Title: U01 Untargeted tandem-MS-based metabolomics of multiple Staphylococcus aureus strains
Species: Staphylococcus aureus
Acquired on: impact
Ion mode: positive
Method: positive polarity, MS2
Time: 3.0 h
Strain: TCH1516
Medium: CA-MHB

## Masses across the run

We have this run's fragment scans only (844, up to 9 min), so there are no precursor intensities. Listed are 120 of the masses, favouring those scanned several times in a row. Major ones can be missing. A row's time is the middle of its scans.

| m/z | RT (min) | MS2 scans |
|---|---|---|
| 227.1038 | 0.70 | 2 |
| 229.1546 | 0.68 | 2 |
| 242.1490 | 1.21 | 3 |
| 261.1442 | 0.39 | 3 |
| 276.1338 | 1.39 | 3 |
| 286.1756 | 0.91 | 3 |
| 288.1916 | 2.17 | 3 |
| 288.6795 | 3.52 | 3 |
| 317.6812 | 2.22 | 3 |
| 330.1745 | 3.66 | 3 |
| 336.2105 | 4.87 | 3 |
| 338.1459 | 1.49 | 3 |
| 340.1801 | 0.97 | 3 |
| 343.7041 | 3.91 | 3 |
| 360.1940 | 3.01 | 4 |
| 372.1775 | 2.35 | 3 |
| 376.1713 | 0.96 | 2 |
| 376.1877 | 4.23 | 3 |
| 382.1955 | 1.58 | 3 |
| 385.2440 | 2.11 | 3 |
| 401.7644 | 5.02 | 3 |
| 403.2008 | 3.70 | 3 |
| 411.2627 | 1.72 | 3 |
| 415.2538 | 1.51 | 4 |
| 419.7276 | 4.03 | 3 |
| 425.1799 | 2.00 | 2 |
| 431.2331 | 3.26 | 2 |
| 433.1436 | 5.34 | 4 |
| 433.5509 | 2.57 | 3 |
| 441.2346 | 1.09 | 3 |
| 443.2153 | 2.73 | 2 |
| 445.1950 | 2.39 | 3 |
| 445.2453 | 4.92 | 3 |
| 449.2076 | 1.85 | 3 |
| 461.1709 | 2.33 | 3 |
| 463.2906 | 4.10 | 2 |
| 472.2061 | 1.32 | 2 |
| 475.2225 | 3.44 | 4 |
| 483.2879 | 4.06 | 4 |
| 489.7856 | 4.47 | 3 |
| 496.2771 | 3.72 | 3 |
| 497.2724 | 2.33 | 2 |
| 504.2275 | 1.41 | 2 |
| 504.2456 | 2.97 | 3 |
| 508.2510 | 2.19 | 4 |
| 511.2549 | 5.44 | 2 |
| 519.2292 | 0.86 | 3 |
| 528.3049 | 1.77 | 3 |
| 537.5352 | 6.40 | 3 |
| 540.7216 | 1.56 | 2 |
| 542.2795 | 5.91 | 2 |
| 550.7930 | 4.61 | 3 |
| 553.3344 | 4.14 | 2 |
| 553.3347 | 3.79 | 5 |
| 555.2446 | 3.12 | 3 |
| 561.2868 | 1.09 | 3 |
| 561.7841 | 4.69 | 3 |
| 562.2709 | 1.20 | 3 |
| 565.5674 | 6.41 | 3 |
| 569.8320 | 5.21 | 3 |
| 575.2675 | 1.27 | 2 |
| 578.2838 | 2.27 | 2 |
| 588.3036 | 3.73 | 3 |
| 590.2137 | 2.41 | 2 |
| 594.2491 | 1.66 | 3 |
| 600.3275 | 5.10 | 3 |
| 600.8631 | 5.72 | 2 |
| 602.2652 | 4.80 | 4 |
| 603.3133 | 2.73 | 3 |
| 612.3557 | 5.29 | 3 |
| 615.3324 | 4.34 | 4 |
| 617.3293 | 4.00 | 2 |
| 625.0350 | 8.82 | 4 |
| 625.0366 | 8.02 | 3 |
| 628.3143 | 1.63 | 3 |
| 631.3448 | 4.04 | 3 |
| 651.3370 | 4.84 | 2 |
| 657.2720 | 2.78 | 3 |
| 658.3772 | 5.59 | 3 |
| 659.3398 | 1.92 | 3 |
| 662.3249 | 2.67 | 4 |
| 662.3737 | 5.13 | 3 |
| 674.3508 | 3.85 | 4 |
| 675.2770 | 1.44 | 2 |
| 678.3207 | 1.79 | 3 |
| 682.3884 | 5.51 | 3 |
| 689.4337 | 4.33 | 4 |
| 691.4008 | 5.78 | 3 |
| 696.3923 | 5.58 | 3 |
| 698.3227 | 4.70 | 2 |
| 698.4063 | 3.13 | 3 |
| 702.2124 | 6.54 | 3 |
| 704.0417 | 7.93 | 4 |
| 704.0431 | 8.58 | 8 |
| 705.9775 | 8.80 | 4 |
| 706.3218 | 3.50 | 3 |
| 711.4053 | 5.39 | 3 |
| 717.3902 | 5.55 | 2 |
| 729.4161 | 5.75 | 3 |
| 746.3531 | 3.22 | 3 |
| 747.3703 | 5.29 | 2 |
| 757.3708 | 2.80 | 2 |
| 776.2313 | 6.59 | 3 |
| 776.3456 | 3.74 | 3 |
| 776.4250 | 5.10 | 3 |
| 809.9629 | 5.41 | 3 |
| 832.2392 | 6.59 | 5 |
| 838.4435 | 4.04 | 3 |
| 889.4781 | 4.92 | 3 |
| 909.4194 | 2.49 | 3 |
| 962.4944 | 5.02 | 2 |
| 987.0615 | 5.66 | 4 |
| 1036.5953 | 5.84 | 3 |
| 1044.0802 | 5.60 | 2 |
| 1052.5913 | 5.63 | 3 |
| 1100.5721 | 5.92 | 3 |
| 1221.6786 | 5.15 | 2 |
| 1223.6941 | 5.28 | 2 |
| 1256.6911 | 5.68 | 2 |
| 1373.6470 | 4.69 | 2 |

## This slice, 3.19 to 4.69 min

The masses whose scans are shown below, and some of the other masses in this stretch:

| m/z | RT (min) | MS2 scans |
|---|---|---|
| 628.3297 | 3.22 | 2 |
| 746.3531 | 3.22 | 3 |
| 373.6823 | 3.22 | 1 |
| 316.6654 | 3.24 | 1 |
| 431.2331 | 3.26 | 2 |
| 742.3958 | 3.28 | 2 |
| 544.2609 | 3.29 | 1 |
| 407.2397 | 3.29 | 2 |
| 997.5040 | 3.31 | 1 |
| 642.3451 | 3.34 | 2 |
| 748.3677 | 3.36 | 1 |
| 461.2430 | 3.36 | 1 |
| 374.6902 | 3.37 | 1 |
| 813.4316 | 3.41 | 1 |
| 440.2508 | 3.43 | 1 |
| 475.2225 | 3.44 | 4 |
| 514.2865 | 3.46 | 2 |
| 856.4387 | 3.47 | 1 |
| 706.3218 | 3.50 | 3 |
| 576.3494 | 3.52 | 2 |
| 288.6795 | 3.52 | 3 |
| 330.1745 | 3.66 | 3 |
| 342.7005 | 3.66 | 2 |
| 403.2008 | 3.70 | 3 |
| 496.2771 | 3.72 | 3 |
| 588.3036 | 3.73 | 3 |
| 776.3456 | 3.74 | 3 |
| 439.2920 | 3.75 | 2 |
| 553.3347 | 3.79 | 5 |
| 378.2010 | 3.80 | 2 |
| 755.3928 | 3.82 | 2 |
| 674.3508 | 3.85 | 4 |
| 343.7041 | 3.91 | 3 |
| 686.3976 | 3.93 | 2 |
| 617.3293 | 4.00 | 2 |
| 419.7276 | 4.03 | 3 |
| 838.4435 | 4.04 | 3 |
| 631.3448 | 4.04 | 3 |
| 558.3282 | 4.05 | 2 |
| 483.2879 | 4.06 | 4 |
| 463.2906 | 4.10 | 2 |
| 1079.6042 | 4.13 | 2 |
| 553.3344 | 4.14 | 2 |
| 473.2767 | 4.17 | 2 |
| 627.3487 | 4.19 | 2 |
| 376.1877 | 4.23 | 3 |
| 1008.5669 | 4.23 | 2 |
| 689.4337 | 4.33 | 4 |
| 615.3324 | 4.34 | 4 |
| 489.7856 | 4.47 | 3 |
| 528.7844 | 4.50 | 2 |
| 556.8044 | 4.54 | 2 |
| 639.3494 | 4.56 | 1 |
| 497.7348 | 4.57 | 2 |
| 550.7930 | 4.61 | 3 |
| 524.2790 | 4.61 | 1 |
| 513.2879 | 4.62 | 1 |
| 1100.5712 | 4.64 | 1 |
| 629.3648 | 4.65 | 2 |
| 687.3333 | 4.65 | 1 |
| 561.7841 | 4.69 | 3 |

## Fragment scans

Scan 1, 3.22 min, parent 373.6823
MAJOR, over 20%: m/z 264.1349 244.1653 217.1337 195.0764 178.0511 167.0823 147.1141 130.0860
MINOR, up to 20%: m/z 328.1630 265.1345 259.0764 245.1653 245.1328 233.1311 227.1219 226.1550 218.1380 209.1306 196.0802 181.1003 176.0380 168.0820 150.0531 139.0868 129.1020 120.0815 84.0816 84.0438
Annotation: Small ions: 139.0868 C7H11N2O+, 84.0816 C5H10N+, 84.0438 C4H6NO+. No confident formula. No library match.

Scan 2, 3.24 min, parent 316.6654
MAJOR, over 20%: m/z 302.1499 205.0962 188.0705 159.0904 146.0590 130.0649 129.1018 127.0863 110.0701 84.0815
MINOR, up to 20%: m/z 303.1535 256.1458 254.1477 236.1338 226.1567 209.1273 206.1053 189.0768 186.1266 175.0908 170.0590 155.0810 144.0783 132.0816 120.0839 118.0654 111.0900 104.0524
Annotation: Small ions: 84.0815 C5H10N+. Commonly read as 84.0815 (lysine or pipecolate immonium), though other structures fit. No confident formula. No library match.

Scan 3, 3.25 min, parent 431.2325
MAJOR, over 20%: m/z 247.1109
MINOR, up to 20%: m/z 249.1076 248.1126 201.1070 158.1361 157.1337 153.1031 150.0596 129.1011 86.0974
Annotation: Tentatively CCC(C)C(NC(=O)C(C)N)C(=O)N1CCCC1C(=O)NC(CCSC)C(=O)O or a related isomer (C19H34N4O5S, [M+H]+). Estimated probability 0.51. Likely class: Polypeptides.
Annotated peaks: 86.0974 = C5H12N+; 157.1337 = C8H17N2O+; 247.1109 = C10H19N2O3S+ (loss of C9H16N2O2)
Structure candidates for C19H34N4O5S [M+H]+, most likely first: CCC(C)C(NC(=O)C(C)N)C(=O)N1CCCC1C(=O)NC(CCSC)C(=O)O: 0.35; CSCCC(NC(=O)C1CCCN1C(=O)C(CC(C)C)NC(=O)C(C)N)C(=O)O: 0.18; none of these: 0.47

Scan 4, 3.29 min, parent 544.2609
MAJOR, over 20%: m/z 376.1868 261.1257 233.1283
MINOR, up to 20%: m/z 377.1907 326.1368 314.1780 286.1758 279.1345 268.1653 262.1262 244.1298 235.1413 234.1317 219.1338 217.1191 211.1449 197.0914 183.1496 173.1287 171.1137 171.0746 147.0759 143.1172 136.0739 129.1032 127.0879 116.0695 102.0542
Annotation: Small ions: 116.0695 C5H10NO2+, 102.0542 C4H8NO2+. No confident formula. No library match.

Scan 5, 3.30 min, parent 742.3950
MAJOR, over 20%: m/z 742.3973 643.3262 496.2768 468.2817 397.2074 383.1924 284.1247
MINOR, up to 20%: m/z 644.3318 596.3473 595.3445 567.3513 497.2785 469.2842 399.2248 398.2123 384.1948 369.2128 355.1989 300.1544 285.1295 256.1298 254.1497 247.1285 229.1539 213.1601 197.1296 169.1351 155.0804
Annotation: Tentatively CCC(C)C(NC(=O)C(CCC(=O)O)NC(=O)CNC(=O)C1CCCN1C(=O)C(N)C(C)C)C(=O)NC(C(=O)NC(CCC(=O)O)C(=O)O)C(C)C or a related isomer (C33H55N7O12, [M+H]+). Estimated probability 0.62.
Annotated peaks: 155.0804 = C7H11N2O2+; 213.1601 = C11H21N2O2+; 229.1539 = C11H21N2O3+; 254.1497 = C12H20N3O3+; 643.3262 = C28H47N6O11+ (loss of C5H9NO); 742.3973 = precursor

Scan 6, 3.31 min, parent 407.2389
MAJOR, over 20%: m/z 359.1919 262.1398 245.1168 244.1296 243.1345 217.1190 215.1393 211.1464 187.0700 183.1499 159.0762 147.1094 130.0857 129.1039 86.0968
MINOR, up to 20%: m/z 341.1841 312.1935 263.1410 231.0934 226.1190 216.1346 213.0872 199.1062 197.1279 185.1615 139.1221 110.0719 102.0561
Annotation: Small ions: 139.1221 C8H15N2+, 86.0968 C5H12N+. Commonly read as 86.0968 (leucine or isoleucine immonium), though other structures fit. Tentative formulas, best first: C18H35N2O8+ 0.11. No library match.

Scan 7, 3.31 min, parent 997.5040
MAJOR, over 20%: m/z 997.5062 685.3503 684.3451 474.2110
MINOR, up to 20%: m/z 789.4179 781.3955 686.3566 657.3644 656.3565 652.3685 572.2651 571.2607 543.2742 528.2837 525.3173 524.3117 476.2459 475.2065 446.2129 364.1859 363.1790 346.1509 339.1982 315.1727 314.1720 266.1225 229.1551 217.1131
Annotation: Likely formula C46H68N12O13 ([M+H]+, ion C46H69N12O13+). Estimated probability 0.72.
Annotated peaks: 229.1551 = C11H21N2O3+; 997.5062 = precursor
Structure candidates for C46H68N12O13 [M+H]+, most likely first: CC(C)CC(NC(=O)C1CCCN1C(=O)C(CCC(N)=O)NC(=O)C(Cc1cnc[nH]1)NC(=O)C1CCCN1C(=O)C1CCC(=O)N1)C(=O)N1CCCC1C(=O)N1CCCC1C(=O)NC(C(=O)O)C(C)O (in silico): 0.08; CCC(C)C(NC(=O)C1CCCN1C(=O)C(CCC(N)=O)NC(=O)C(Cc1cnc[nH]1)NC(=O)C1CCCN1C(=O)C1CCC(=O)N1)C(=O)N1CCCC1C(=O)N1CCCC1C(=O)NC(C(=O)O)C(C)O (in silico): 0.03; none of these: 0.89

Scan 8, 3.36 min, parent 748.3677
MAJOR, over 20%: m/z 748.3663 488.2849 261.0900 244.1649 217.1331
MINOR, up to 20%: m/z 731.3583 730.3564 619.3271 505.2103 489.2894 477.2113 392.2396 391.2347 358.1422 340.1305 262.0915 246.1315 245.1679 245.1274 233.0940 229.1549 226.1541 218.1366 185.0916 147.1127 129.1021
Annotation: [M+H]+ of C35H53N7O9S; probably CSCCC(NC(=O)C(N)CCC(=O)O)C(=O)N1CCCC1C(=O)NC(Cc1ccccc1)C(=O)N1CCCC1C(=O)NC(CCCCN)C(=O)O or a near isomer. Estimated probability 0.76. Likely class: Polypeptides.
Annotated peaks: 147.1127 = C6H15N2O2+; 217.1331 = C13H17N2O+; 226.1541 = C11H20N3O2+; 229.1549 = C11H21N2O3+; 244.1649 = C11H22N3O3+; 245.1274 = C14H17N2O2+; 730.3564 = C35H52N7O8S+ (loss of H2O); 748.3663 = precursor

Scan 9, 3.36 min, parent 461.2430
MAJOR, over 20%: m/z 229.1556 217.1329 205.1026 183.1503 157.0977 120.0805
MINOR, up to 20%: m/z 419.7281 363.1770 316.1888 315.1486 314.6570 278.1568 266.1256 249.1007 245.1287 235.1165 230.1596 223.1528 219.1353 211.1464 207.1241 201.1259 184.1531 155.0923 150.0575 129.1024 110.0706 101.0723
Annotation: Likely formula C20H36N4O6S ([M+H]+, ion C20H37N4O6S+). Estimated probability 0.92. Likely class: Carboxylic acids and derivatives. A better scan would help confirm this.
Annotated peaks: 110.0706 = C5H8N3+; 120.0805 = C8H10N+; 129.1024 = C6H13N2O+; 150.0575 = C5H12NO2S+; 155.0923 = C6H11N4O+; 157.0977 = C7H13N2O2+; 201.1259 = C14H17O+; 205.1026 = C13H17S+; 207.1241 = C10H15N4O+; 211.1464 = C16H19+; 217.1329 = C13H17N2O+; 316.1888 = C19H26NO3+
Structure candidates for C20H36N4O6S [M+H]+, most likely first: CCC(C)C(NC(=O)C1CCCN1C(=O)C(CCSC)NC(=O)C(N)C(C)O)C(=O)O (in silico): 0.11; CSCCC(NC(=O)C(N)C(C)O)C(=O)N1CCCC1C(=O)NC(CC(C)C)C(=O)O (in silico): 0.05; none of these: 0.84

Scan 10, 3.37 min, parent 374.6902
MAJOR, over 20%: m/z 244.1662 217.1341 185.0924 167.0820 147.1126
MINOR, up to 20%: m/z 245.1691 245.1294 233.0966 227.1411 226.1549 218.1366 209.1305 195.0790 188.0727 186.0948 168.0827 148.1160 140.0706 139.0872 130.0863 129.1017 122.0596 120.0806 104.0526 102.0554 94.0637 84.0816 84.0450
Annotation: Small ions: 120.0806 C8H10N+, 102.0554 C4H8NO2+, 84.0450 C4H6NO+. No confident formula. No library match.

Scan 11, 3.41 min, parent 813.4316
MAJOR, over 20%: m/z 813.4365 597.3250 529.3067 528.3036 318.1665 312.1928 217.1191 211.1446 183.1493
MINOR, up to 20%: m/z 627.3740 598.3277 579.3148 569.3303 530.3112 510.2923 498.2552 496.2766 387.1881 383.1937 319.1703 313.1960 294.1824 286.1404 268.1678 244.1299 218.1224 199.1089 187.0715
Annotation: Likely formula C36H60N8O13 ([M+H]+, ion C36H61N8O13+). Estimated probability 0.81.
Annotated peaks: 183.1493 = C10H19N2O+; 211.1446 = C11H19N2O2+; 268.1678 = C18H22NO+; 813.4365 = precursor

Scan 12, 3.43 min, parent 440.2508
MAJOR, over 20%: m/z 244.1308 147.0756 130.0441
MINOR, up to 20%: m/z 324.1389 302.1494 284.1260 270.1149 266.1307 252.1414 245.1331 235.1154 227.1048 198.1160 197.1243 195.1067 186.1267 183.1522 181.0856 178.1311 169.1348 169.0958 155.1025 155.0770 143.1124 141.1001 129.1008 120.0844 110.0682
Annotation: Likely formula C20H33N5O6 ([M+H]+, ion C20H34N5O6+). A better scan would help confirm this. Estimated probability 0.90.
Annotated peaks: 129.1008 = C6H13N2O+; 147.0756 = C5H11N2O3+; 169.0958 = C8H13N2O2+; 181.0856 = C10H13O3+; 186.1267 = C13H16N+; 195.1067 = C5H15N4O4+; 197.1243 = C5H17N4O4+; 227.1048 = C15H15O2+; 235.1154 = C10H19O6+; 244.1308 = C15H18NO2+ (loss of C5H16N4O4); 284.1260 = C17H18NO3+
Structure candidates for C20H33N5O6 [M+H]+, most likely first: CC(C)C(NC(=O)C1CCCN1)C(=O)N1CCCC1C(=O)NC(CCC(N)=O)C(=O)O (in silico): 0.13; none of these: 0.87

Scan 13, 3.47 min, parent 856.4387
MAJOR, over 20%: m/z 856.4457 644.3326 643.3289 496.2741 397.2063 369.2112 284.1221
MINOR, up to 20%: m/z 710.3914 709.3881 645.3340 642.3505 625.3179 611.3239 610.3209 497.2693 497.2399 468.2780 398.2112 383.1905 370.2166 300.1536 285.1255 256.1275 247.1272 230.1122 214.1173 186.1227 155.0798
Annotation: Likely formula C37H61N9O14 ([M+H]+, ion C37H62N9O14+). Estimated probability 0.85.
Annotated peaks: 155.0798 = C7H11N2O2+; 186.1227 = C8H16N3O2+; 214.1173 = C9H16N3O3+; 856.4457 = precursor
Structure candidates for C37H61N9O14 [M+H]+, most likely first: CCC(C)C(NC(=O)C(CCC(=O)O)NC(=O)CNC(=O)C1CCCN1C(=O)C(NC(=O)C(N)CC(N)=O)C(C)C)C(=O)NC(C(=O)NC(CCC(=O)O)C(=O)O)C(C)C (in silico): 0.07; CC(C)CC(NC(=O)C(CCC(=O)O)NC(=O)CNC(=O)C1CCCN1C(=O)C(NC(=O)C(N)CC(N)=O)C(C)C)C(=O)NC(C(=O)NC(CCC(=O)O)C(=O)O)C(C)C (in silico): 0.04; none of these: 0.89

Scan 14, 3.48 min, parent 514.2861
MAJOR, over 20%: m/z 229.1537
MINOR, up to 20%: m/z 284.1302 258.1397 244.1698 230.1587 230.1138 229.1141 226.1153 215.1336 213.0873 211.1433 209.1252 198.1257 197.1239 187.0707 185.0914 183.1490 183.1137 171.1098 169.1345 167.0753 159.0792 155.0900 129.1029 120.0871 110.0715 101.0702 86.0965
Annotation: Likely formula C23H39N5O8 ([M+H]+, ion C23H40N5O8+). A better scan would help confirm this. Estimated probability 0.90.
Annotated peaks: 86.0965 = C5H12N+; 101.0702 = C4H9N2O+; 110.0715 = C5H8N3+; 129.1029 = C6H13N2O+; 159.0792 = C11H11O+; 183.1490 = C10H19N2O+; 185.0914 = C8H13N2O3+; 187.0707 = C7H11N2O4+; 197.1239 = C5H17N4O4+; 211.1433 = C11H19N2O2+; 229.1141 = C5H17N4O6+; 229.1537 = C11H21N2O3+

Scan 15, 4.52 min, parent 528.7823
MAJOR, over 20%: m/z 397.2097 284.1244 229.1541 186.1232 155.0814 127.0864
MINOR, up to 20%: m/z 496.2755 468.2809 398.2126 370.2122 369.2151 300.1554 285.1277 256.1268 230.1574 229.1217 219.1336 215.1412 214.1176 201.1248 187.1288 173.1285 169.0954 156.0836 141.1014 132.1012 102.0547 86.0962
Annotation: Small ions: 102.0547 C4H8NO2+, 86.0962 C5H12N+. No confident formula. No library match.

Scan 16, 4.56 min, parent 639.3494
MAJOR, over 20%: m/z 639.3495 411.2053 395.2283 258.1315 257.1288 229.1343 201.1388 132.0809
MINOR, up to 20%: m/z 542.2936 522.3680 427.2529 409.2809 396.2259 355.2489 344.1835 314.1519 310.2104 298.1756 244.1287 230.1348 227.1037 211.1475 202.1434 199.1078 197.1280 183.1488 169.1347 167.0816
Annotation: Likely formula C33H46N6O7 ([M+H]+, ion C33H47N6O7+). Estimated probability 0.80.
Annotated peaks: 132.0809 = C9H10N+; 167.0816 = C8H11N2O2+; 183.1488 = C10H19N2O+; 197.1280 = C10H17N2O2+; 199.1078 = C9H15N2O3+; 201.1388 = C13H17N2+; 211.1475 = C16H19+; 229.1343 = C14H17N2O+; 244.1287 = C10H18N3O4+; 257.1288 = C15H17N2O2+; 298.1756 = C14H24N3O4+; 310.2104 = C16H28N3O3+; 314.1519 = C22H20NO+; 396.2259 = C23H30N3O3+; 427.2529 = C20H35N4O6+; 542.2936 = C28H40N5O6+ (loss of C5H7NO); 639.3495 = precursor

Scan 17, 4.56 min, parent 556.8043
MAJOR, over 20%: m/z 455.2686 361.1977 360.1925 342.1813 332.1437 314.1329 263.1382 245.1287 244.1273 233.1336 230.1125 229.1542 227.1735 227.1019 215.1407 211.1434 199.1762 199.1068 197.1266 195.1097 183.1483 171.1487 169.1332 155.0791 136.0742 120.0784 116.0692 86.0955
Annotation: Small ions: 116.0692 C5H10NO2+, 86.0955 C5H12N+. Commonly read as 86.0955 (leucine or isoleucine immonium), though other structures fit. No confident formula. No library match.

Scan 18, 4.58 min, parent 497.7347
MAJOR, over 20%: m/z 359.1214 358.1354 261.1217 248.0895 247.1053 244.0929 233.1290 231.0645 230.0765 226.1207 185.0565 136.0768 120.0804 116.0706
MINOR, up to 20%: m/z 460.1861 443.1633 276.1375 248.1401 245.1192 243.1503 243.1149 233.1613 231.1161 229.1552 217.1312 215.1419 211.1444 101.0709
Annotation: Small ions: 120.0804 C8H10N+, 116.0706 C5H10NO2+, 101.0709 C4H9N2O+. Commonly read as 120.0804 (phenylalanine immonium), though other structures fit. No confident formula. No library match.

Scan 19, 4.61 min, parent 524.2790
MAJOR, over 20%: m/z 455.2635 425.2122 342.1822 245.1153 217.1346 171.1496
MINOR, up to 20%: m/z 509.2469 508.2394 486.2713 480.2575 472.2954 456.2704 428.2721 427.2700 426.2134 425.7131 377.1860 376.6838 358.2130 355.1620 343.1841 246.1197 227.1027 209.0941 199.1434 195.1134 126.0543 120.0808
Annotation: Small ions: 171.1496 C9H19N2O+, 120.0808 C8H10N+. Commonly read as 120.0808 (phenylalanine immonium), though other structures fit. No confident formula. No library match.

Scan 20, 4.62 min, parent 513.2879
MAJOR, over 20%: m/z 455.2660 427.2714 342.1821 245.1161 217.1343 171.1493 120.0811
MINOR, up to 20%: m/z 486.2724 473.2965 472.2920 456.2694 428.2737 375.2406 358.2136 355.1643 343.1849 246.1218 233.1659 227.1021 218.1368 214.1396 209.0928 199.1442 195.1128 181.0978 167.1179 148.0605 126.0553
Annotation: Small ions: 171.1493 C9H19N2O+, 126.0553 C6H8NO2+, 120.0811 C8H10N+. Commonly read as 120.0811 (phenylalanine immonium), though other structures fit. No confident formula. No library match.

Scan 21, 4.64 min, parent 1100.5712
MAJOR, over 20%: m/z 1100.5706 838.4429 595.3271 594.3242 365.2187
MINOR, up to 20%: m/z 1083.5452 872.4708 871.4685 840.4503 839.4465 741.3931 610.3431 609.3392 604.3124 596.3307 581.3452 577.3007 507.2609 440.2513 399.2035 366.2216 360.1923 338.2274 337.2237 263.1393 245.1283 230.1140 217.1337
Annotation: Composition C55H78N11O13+; not identified further. Estimated probability 0.98. Likely class: Carboxylic acids and derivatives.
Annotated peaks: 263.1393 = C14H19N2O3+; 1100.5706 = precursor

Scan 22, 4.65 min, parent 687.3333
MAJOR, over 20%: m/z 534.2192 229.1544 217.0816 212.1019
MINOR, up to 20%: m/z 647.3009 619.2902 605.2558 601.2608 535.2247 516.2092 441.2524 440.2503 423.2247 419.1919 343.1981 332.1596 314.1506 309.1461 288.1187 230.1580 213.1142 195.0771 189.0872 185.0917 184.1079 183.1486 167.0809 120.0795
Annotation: No confident formula. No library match.

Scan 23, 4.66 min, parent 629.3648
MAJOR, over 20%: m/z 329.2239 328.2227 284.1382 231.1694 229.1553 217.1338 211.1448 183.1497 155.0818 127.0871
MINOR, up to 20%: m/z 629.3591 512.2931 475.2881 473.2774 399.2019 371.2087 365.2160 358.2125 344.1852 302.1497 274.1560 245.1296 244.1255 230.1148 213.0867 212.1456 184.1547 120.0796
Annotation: Tentatively CCC(C)C(NC(=O)C1CCCN1C(=O)C(Cc1ccccc1)NC(=O)C1CCCN1C(=O)CN)C(=O)NC(C(=O)O)C(C)C or a related isomer (C32H48N6O7, [M+H]+). Estimated probability 0.52. Likely class: Polypeptides.
Annotated peaks: 120.0796 = C8H10N+; 127.0871 = C6H11N2O+; 155.0818 = C7H11N2O2+; 183.1497 = C10H19N2O+; 211.1448 = C11H19N2O2+; 217.1338 = C13H17N2O+; 229.1553 = C11H21N2O3+; 231.1694 = C11H23N2O3+; 244.1255 = C5H18N5O6+; 245.1296 = C19H17+; 284.1382 = C16H18N3O2+; 302.1497 = C16H20N3O3+; 365.2160 = C18H29N4O4+; 371.2087 = C20H27N4O3+; 399.2019 = C21H27N4O4+; 629.3591 = precursor
Structure candidates for C32H48N6O7 [M+H]+, most likely first: CCC(C)C(NC(=O)C1CCCN1C(=O)C(Cc1ccccc1)NC(=O)C1CCCN1C(=O)CN)C(=O)NC(C(=O)O)C(C)C: 0.42; CC(C)CC(NC(=O)C1CCCN1C(=O)C(Cc1ccccc1)NC(=O)C1CCCN1C(=O)CN)C(=O)NC(C(=O)O)C(C)C (in silico): 0.07; none of these: 0.51

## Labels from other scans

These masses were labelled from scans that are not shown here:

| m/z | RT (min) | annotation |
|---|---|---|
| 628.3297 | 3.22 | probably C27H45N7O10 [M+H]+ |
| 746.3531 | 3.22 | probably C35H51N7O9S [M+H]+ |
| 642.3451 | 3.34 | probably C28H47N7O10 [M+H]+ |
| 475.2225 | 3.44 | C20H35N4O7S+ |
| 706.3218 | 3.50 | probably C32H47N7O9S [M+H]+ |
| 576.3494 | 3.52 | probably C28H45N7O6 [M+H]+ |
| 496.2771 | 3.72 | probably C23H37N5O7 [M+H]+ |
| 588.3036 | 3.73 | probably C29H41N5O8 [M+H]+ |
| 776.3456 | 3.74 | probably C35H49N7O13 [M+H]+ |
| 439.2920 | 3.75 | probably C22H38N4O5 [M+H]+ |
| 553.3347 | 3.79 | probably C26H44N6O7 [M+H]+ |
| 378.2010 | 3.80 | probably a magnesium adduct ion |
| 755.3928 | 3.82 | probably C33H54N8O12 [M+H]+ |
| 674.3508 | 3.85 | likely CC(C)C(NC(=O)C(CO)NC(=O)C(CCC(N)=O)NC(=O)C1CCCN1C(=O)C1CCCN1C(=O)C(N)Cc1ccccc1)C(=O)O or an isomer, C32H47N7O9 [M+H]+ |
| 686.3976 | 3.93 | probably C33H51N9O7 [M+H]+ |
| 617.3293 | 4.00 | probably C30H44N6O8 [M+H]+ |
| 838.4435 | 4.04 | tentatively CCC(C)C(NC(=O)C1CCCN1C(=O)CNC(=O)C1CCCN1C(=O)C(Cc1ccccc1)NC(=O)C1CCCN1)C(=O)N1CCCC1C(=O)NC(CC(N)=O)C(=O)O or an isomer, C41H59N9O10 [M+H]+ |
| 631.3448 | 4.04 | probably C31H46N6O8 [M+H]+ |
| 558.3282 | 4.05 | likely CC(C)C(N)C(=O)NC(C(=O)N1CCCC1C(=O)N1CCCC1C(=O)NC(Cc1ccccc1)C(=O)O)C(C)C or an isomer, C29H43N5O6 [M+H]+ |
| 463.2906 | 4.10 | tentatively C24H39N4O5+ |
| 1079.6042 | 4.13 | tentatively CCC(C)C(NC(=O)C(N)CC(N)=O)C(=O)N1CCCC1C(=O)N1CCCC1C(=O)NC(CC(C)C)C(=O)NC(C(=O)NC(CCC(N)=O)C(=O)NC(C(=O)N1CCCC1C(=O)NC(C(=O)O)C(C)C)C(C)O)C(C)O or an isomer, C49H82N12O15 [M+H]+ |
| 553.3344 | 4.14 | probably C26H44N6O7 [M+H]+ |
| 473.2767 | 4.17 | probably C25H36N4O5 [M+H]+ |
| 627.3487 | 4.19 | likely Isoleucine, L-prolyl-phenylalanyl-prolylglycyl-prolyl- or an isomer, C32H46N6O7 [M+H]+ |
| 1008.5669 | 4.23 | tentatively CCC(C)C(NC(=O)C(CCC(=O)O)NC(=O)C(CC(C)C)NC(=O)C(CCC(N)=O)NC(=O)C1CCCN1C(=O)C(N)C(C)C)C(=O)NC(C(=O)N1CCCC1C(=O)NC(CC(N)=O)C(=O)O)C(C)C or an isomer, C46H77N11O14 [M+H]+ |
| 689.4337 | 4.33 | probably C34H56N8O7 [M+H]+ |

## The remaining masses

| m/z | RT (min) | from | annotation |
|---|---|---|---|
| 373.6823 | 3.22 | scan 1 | unassigned |
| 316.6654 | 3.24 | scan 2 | unassigned |
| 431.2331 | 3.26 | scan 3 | tentatively CCC(C)C(NC(=O)C(C)N)C(=O)N1CCCC1C(=O)NC(CCSC)C(=O)O or an isomer, C19H34N4O5S [M+H]+ |
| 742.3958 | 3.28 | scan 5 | tentatively CCC(C)C(NC(=O)C(CCC(=O)O)NC(=O)CNC(=O)C1CCCN1C(=O)C(N)C(C)C)C(=O)NC(C(=O)NC(CCC(=O)O)C(=O)O)C(C)C or an isomer, C33H55N7O12 [M+H]+ |
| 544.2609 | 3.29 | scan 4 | unassigned |
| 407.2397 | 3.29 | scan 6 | unassigned |
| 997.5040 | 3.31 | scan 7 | probably C46H68N12O13 [M+H]+ |
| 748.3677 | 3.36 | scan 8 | likely CSCCC(NC(=O)C(N)CCC(=O)O)C(=O)N1CCCC1C(=O)NC(Cc1ccccc1)C(=O)N1CCCC1C(=O)NC(CCCCN)C(=O)O or an isomer, C35H53N7O9S [M+H]+ |
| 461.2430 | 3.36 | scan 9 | probably C20H36N4O6S [M+H]+ |
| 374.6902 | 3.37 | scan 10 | unassigned |
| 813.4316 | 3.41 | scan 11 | probably C36H60N8O13 [M+H]+ |
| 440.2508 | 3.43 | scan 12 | probably C20H33N5O6 [M+H]+ |
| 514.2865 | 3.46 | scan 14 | probably C23H39N5O8 [M+H]+ |
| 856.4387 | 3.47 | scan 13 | probably C37H61N9O14 [M+H]+ |
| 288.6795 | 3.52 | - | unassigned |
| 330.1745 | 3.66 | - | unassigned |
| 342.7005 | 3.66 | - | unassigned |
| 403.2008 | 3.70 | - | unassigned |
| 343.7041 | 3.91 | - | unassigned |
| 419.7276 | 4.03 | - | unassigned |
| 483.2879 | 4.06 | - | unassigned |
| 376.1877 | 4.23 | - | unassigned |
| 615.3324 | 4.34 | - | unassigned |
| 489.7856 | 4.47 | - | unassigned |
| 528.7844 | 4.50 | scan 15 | unassigned |
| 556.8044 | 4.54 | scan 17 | unassigned |
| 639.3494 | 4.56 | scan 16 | probably C33H46N6O7 [M+H]+ |
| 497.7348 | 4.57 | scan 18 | unassigned |
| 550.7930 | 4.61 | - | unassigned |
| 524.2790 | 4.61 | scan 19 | unassigned |
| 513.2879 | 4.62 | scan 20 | unassigned |
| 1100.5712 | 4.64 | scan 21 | C55H78N11O13+ |
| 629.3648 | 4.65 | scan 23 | tentatively CCC(C)C(NC(=O)C1CCCN1C(=O)C(Cc1ccccc1)NC(=O)C1CCCN1C(=O)CN)C(=O)NC(C(=O)O)C(C)C or an isomer, C32H48N6O7 [M+H]+ |
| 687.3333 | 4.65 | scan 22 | unassigned |
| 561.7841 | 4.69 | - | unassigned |